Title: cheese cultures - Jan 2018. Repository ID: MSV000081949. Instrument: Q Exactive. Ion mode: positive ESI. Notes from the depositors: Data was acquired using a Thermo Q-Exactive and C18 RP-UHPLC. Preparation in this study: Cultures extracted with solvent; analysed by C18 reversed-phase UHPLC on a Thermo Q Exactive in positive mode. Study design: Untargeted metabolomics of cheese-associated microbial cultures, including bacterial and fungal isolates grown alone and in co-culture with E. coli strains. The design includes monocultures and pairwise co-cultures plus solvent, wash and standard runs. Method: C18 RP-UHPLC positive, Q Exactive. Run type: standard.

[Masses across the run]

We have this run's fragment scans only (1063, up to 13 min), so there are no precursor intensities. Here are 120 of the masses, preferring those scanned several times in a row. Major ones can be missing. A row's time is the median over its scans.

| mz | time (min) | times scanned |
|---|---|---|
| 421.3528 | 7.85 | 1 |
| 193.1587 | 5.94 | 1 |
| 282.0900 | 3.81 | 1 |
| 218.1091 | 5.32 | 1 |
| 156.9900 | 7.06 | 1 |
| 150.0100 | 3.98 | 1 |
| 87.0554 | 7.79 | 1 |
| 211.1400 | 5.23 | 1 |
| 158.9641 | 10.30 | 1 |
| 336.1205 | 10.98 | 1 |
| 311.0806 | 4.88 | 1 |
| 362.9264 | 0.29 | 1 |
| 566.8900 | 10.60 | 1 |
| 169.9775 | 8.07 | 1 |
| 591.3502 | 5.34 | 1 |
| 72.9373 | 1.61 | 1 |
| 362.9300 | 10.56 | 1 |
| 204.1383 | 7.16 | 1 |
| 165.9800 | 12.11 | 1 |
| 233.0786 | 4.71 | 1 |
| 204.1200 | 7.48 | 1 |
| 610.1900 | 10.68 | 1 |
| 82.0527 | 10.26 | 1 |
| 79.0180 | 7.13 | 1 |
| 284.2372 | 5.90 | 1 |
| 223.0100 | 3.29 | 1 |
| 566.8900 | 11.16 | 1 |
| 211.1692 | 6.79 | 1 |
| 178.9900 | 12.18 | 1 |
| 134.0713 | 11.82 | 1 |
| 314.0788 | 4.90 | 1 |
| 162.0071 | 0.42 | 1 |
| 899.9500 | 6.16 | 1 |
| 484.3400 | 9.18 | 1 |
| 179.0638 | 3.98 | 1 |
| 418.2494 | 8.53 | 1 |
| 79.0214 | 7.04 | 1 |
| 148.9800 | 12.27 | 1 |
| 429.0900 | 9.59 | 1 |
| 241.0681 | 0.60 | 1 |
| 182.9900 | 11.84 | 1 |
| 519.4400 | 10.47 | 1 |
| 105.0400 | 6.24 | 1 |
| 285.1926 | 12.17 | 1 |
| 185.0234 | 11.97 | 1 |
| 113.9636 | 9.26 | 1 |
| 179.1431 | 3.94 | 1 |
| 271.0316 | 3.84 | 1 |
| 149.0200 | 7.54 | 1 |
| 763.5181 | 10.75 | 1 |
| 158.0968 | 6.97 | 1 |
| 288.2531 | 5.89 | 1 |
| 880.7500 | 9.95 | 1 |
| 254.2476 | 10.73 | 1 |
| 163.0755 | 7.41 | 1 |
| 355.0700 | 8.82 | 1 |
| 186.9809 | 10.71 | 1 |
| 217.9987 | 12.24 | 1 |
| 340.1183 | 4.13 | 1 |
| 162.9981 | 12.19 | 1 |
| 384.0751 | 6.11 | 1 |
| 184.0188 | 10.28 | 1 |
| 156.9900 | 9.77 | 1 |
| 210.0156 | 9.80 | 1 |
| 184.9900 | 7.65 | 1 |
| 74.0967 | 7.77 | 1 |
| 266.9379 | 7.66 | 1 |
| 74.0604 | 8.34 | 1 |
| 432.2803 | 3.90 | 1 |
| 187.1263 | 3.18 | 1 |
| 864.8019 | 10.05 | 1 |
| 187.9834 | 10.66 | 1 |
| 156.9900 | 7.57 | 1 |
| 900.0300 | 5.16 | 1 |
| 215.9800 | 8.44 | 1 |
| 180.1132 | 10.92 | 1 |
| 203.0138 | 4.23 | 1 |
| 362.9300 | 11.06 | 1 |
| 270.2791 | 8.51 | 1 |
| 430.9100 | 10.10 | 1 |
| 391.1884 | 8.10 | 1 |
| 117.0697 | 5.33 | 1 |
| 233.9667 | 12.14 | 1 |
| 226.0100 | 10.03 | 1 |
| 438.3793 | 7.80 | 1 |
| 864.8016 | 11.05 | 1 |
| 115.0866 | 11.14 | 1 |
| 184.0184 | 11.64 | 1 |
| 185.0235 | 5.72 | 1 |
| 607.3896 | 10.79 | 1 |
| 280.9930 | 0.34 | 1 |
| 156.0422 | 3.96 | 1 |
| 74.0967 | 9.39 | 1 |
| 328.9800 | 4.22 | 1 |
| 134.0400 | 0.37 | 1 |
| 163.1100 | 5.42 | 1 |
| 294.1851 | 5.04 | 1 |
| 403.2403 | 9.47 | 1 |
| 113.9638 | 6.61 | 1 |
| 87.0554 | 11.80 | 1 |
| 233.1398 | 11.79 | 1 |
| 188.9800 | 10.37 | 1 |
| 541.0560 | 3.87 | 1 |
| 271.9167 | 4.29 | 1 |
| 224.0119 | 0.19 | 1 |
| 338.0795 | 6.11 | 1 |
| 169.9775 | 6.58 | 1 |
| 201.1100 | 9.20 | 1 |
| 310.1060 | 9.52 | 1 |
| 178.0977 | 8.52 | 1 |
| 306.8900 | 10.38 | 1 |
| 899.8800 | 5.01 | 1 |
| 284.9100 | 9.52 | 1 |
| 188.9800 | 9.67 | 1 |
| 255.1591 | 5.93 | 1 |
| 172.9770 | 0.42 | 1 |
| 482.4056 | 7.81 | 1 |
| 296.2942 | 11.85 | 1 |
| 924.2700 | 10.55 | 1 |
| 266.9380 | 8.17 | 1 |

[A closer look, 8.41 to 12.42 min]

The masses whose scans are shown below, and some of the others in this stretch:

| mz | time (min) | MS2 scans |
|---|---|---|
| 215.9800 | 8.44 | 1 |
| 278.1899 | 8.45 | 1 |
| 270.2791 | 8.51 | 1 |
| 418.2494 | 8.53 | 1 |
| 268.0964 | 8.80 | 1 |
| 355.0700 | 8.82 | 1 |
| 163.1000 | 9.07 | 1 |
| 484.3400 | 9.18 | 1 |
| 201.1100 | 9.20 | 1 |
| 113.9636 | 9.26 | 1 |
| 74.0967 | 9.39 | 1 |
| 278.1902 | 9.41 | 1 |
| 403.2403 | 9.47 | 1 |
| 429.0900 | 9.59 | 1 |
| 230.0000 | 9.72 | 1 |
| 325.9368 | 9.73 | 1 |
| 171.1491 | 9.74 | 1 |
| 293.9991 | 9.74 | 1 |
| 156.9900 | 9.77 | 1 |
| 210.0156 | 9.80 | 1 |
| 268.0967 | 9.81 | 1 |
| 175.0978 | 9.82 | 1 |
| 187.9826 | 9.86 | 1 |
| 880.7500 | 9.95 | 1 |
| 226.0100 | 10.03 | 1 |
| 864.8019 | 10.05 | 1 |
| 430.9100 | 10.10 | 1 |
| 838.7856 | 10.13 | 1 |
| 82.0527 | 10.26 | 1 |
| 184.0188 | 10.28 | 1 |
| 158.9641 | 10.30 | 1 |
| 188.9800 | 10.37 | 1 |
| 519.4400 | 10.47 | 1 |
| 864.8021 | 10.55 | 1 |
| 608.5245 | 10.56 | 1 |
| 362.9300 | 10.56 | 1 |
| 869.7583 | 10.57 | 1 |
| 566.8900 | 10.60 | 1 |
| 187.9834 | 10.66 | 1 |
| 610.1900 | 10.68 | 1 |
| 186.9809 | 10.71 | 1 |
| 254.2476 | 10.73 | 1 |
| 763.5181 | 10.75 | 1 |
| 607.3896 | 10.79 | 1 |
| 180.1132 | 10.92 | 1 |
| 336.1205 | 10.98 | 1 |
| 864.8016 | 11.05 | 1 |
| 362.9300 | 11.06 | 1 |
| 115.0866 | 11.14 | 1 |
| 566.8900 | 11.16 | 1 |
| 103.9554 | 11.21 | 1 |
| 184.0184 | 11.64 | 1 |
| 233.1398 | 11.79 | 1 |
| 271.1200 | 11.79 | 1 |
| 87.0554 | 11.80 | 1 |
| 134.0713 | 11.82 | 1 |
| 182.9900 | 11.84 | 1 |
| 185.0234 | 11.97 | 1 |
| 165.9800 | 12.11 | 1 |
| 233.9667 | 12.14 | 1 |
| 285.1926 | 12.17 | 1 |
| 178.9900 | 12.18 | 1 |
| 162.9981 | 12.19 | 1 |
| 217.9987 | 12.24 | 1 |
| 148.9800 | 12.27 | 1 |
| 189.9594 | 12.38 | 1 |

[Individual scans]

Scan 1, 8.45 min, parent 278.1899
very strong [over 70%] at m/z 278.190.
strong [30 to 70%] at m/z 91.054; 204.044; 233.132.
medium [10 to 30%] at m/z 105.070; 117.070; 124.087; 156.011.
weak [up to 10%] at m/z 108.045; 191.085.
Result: Ion formula C20H24N+; adduct and structure open. (p = 1.00) Likely class: Dibenzocycloheptenes.

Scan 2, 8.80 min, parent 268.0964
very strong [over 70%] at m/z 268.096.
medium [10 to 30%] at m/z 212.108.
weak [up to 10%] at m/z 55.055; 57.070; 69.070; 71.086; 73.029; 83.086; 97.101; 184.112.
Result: Fragment formulas: 212.108 C14H14NO+, 184.112 C13H14N+, 73.029 C3H5O2+, 55.055 C4H7+. Ion formula C16H14NO3+; adduct and structure open. (p = 0.92) Likely class: Coumarins and derivatives.

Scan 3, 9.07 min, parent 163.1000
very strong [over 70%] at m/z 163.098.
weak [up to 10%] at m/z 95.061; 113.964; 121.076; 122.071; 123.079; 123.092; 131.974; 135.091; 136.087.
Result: Fragments: 136.087 C7H10N3+, 123.092 C7H11N2+, 122.071 C6H8N3+. Ion formula C8H11N4+; adduct and structure open. (p = 0.92)

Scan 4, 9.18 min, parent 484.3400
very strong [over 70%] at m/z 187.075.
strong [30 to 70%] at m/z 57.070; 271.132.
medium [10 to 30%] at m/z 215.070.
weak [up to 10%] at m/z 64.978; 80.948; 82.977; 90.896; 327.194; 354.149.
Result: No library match. Tentative formulas, best first: C30H46NO4+ 0.19. Small ions: 57.070 C4H9+.

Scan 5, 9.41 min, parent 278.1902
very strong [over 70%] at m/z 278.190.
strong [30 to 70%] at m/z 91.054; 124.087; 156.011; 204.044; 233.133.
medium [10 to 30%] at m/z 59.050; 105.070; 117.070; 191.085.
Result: Fragment formulas: 233.133 C18H17+, 105.070 C8H9+, 91.054 C7H7+. Ion formula C20H24N+; adduct and structure open. (p = 1.00) Likely class: Dibenzocycloheptenes.

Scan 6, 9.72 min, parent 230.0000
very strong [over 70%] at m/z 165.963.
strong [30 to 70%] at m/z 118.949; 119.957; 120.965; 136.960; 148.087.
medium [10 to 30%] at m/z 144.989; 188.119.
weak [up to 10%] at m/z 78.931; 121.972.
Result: Reads as inorganic or metal-containing ion. (p = 0.80)

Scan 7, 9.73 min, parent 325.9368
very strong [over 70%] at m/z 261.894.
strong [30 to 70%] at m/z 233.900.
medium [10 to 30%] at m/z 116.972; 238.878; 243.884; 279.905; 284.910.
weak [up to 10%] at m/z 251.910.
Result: Reads as inorganic or metal-containing ion. (p = 0.80)

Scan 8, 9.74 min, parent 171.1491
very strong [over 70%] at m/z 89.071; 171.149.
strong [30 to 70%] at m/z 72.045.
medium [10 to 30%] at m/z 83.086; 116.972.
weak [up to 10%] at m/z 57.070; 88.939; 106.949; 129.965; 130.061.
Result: Tentatively 3-Cyclohexyl-1,1-dimethylurea, CN(C)C(=O)NC1CCCCC1 (C9H18N2O, [M+H]+). (p = 0.53).
Candidates for C9H18N2O [M+H]+, with the chance of each:
3-Cyclohexyl-1,1-dimethylurea, CN(C)C(=O)NC1CCCCC1, p=0.53
other, p=0.47

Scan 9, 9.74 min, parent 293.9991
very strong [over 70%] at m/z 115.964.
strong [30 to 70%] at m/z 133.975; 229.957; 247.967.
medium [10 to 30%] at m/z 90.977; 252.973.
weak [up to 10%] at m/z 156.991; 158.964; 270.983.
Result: Reads as inorganic or metal-containing ion. (p = 0.80)

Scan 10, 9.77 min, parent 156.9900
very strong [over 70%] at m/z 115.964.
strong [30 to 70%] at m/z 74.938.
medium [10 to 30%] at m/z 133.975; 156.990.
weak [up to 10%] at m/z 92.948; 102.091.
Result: Reads as inorganic or metal-containing ion. (p = 0.80)

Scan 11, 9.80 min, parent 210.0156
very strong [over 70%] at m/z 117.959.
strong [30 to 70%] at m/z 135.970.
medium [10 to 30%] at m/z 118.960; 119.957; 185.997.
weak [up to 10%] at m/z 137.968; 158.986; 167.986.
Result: Reads as inorganic or metal-containing ion. (p = 0.80)

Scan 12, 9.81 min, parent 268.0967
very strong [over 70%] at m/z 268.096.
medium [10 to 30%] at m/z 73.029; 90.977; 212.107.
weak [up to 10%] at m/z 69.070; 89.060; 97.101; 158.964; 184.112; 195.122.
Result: Best ion formula, uncertain: C16H14NO3+.

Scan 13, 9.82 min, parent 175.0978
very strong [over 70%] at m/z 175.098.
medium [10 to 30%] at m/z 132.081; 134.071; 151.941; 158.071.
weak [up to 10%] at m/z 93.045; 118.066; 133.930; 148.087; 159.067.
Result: Assigned product ions: 158.071 C9H8N3+, 134.071 C7H8N3+. Ion formula C9H11N4+; adduct and structure open.

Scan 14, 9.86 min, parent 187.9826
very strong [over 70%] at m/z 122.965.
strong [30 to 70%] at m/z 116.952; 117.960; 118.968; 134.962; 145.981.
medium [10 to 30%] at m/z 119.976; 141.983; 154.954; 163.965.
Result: Reads as inorganic or metal-containing ion. (p = 0.80)

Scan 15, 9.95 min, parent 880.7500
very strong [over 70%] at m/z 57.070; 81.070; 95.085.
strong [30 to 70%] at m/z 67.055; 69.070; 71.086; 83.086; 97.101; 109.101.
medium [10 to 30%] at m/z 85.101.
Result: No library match. Formula: undetermined. Small ions: 95.085 C7H11+, 83.086 C6H11+, 81.070 C6H9+, 71.086 C5H11+, 57.070 C4H9+.

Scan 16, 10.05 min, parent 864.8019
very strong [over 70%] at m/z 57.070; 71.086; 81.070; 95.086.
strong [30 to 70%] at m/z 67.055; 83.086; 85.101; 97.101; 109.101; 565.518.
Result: Assigned product ions: 95.086 C7H11+, 71.086 C5H11+. Lipid: TG 51:1 (C54H102O6, [M+NH4]+). Only the total of carbons and double bonds is known.

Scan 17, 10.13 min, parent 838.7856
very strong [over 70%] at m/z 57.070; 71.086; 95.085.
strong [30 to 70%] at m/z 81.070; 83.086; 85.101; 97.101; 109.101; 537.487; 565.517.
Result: [M+NH4]+ of TG 49:0, C52H100O6 (rule-based lipid annotation). Only the total of carbons and double bonds is known.

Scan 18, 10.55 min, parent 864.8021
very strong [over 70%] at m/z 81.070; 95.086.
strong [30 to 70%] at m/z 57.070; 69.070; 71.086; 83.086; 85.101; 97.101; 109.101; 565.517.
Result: triacylglycerol; TG 51:1; C54H102O6; [M+NH4]+.

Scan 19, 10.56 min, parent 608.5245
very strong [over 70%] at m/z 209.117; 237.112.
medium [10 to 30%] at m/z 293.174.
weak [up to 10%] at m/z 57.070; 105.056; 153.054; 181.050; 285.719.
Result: Peaks explained: 293.174 C17H25O4+, 237.112 C13H17O4+, 209.117 C12H17O3+, 153.054 C8H9O3+. Best ion formula, uncertain: C37H70NO5+. (p = 0.59)

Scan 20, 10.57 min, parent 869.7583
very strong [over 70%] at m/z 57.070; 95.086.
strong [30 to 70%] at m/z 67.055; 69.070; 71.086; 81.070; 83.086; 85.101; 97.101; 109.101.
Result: Elutes with scan 18, and the two masses fit one molecule, C54H102O6, as [M+NH4]+ there and [M+Na]+ here. So this ion is probably C54H102NaO6+.

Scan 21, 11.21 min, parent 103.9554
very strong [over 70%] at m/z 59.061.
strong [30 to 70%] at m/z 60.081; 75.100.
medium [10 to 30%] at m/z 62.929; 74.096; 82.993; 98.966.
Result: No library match. Formula: undetermined.

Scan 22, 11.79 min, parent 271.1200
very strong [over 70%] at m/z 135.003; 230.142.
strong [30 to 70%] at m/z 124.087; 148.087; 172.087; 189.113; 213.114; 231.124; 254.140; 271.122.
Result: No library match. Formula: undetermined. Small ions: 172.087 C10H10N3+, 148.087 C8H10N3+.

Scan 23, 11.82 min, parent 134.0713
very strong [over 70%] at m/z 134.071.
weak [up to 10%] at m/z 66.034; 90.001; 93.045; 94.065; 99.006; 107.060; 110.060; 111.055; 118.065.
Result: Assigned product ions: 93.045 C5H5N2+, 66.034 C4H4N+. Ion formula C7H8N3+; adduct and structure open. (p = 1.00)

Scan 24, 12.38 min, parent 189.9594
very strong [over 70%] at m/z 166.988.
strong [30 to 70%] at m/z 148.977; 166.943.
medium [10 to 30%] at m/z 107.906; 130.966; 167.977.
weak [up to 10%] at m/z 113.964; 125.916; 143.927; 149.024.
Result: Reads as inorganic or metal-containing ion. (p = 0.80)

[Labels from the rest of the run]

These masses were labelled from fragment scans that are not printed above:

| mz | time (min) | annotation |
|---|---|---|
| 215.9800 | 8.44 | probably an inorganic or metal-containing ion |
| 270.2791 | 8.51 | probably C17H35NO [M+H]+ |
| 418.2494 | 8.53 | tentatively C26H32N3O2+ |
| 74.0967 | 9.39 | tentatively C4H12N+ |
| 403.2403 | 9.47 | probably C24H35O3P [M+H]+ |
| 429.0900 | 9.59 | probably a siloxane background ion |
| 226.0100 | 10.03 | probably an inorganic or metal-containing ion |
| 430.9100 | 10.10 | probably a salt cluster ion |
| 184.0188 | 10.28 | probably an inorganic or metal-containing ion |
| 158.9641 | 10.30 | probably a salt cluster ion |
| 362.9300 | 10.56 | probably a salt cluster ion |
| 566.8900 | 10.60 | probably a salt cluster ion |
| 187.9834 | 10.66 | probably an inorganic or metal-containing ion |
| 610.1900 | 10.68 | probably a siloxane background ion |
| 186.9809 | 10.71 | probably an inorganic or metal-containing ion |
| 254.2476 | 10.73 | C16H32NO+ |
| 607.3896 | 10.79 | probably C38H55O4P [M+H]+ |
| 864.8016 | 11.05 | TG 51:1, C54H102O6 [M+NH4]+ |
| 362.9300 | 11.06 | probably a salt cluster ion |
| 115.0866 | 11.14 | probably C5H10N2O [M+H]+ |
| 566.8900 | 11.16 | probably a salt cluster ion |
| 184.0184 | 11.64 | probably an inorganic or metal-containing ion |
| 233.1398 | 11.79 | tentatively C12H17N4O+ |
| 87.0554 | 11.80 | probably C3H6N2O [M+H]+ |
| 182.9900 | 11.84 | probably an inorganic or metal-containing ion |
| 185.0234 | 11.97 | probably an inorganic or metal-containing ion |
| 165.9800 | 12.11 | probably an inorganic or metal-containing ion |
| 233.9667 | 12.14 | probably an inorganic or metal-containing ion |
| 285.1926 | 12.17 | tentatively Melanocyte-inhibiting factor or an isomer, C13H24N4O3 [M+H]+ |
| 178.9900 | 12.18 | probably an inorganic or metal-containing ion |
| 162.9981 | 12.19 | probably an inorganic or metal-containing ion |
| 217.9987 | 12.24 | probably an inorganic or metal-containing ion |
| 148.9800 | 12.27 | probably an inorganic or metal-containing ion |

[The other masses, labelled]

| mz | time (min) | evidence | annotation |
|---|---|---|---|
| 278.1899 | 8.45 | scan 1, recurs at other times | C20H24N+ (perhaps background, or a peak's tail) |
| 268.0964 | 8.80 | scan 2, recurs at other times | C16H14NO3+ (perhaps background, or a peak's tail) |
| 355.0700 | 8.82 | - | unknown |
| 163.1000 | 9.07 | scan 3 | C8H11N4+ |
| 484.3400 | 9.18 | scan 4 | unknown |
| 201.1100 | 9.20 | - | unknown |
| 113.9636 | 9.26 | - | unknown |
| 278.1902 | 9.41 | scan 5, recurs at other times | C20H24N+ (perhaps background, or a peak's tail) |
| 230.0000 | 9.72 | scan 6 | probably an inorganic or metal-containing ion |
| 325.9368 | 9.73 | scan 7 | probably an inorganic or metal-containing ion |
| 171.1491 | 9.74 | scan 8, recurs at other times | tentatively 3-Cyclohexyl-1,1-dimethylurea, C9H18N2O [M+H]+ (perhaps background, or a peak's tail) |
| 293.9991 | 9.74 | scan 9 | probably an inorganic or metal-containing ion |
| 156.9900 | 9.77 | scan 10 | probably an inorganic or metal-containing ion |
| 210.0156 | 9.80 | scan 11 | probably an inorganic or metal-containing ion |
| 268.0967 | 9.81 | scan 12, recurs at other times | tentatively C16H14NO3+ (perhaps background, or a peak's tail) |
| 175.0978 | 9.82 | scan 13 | probably C9H11N4+ |
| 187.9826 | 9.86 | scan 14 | probably an inorganic or metal-containing ion |
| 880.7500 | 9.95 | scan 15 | unknown |
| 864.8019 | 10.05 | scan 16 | TG 51:1, C54H102O6 [M+NH4]+ |
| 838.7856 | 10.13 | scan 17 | TG 49:0, C52H100O6 [M+NH4]+ |
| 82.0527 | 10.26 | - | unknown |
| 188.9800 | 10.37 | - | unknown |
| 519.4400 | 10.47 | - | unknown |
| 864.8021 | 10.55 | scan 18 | TG 51:1, C54H102O6 [M+NH4]+ |
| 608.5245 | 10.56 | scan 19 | tentatively C37H70NO5+ |
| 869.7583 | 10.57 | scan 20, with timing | probably [M+Na]+ of the molecule that gives 864.8021 (TG 51:1) |
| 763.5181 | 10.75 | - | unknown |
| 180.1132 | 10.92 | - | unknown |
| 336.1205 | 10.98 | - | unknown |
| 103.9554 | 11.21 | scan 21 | unknown |
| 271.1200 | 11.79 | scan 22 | unknown |
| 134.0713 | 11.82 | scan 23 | C7H8N3+ |
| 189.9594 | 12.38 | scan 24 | probably an inorganic or metal-containing ion |

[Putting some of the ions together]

- At 10.55 min, 2 masses probably come from one molecule, TG 51:1 (C54H102O6): 864.8021 [M+NH4]+ and 869.7583 [M+Na]+.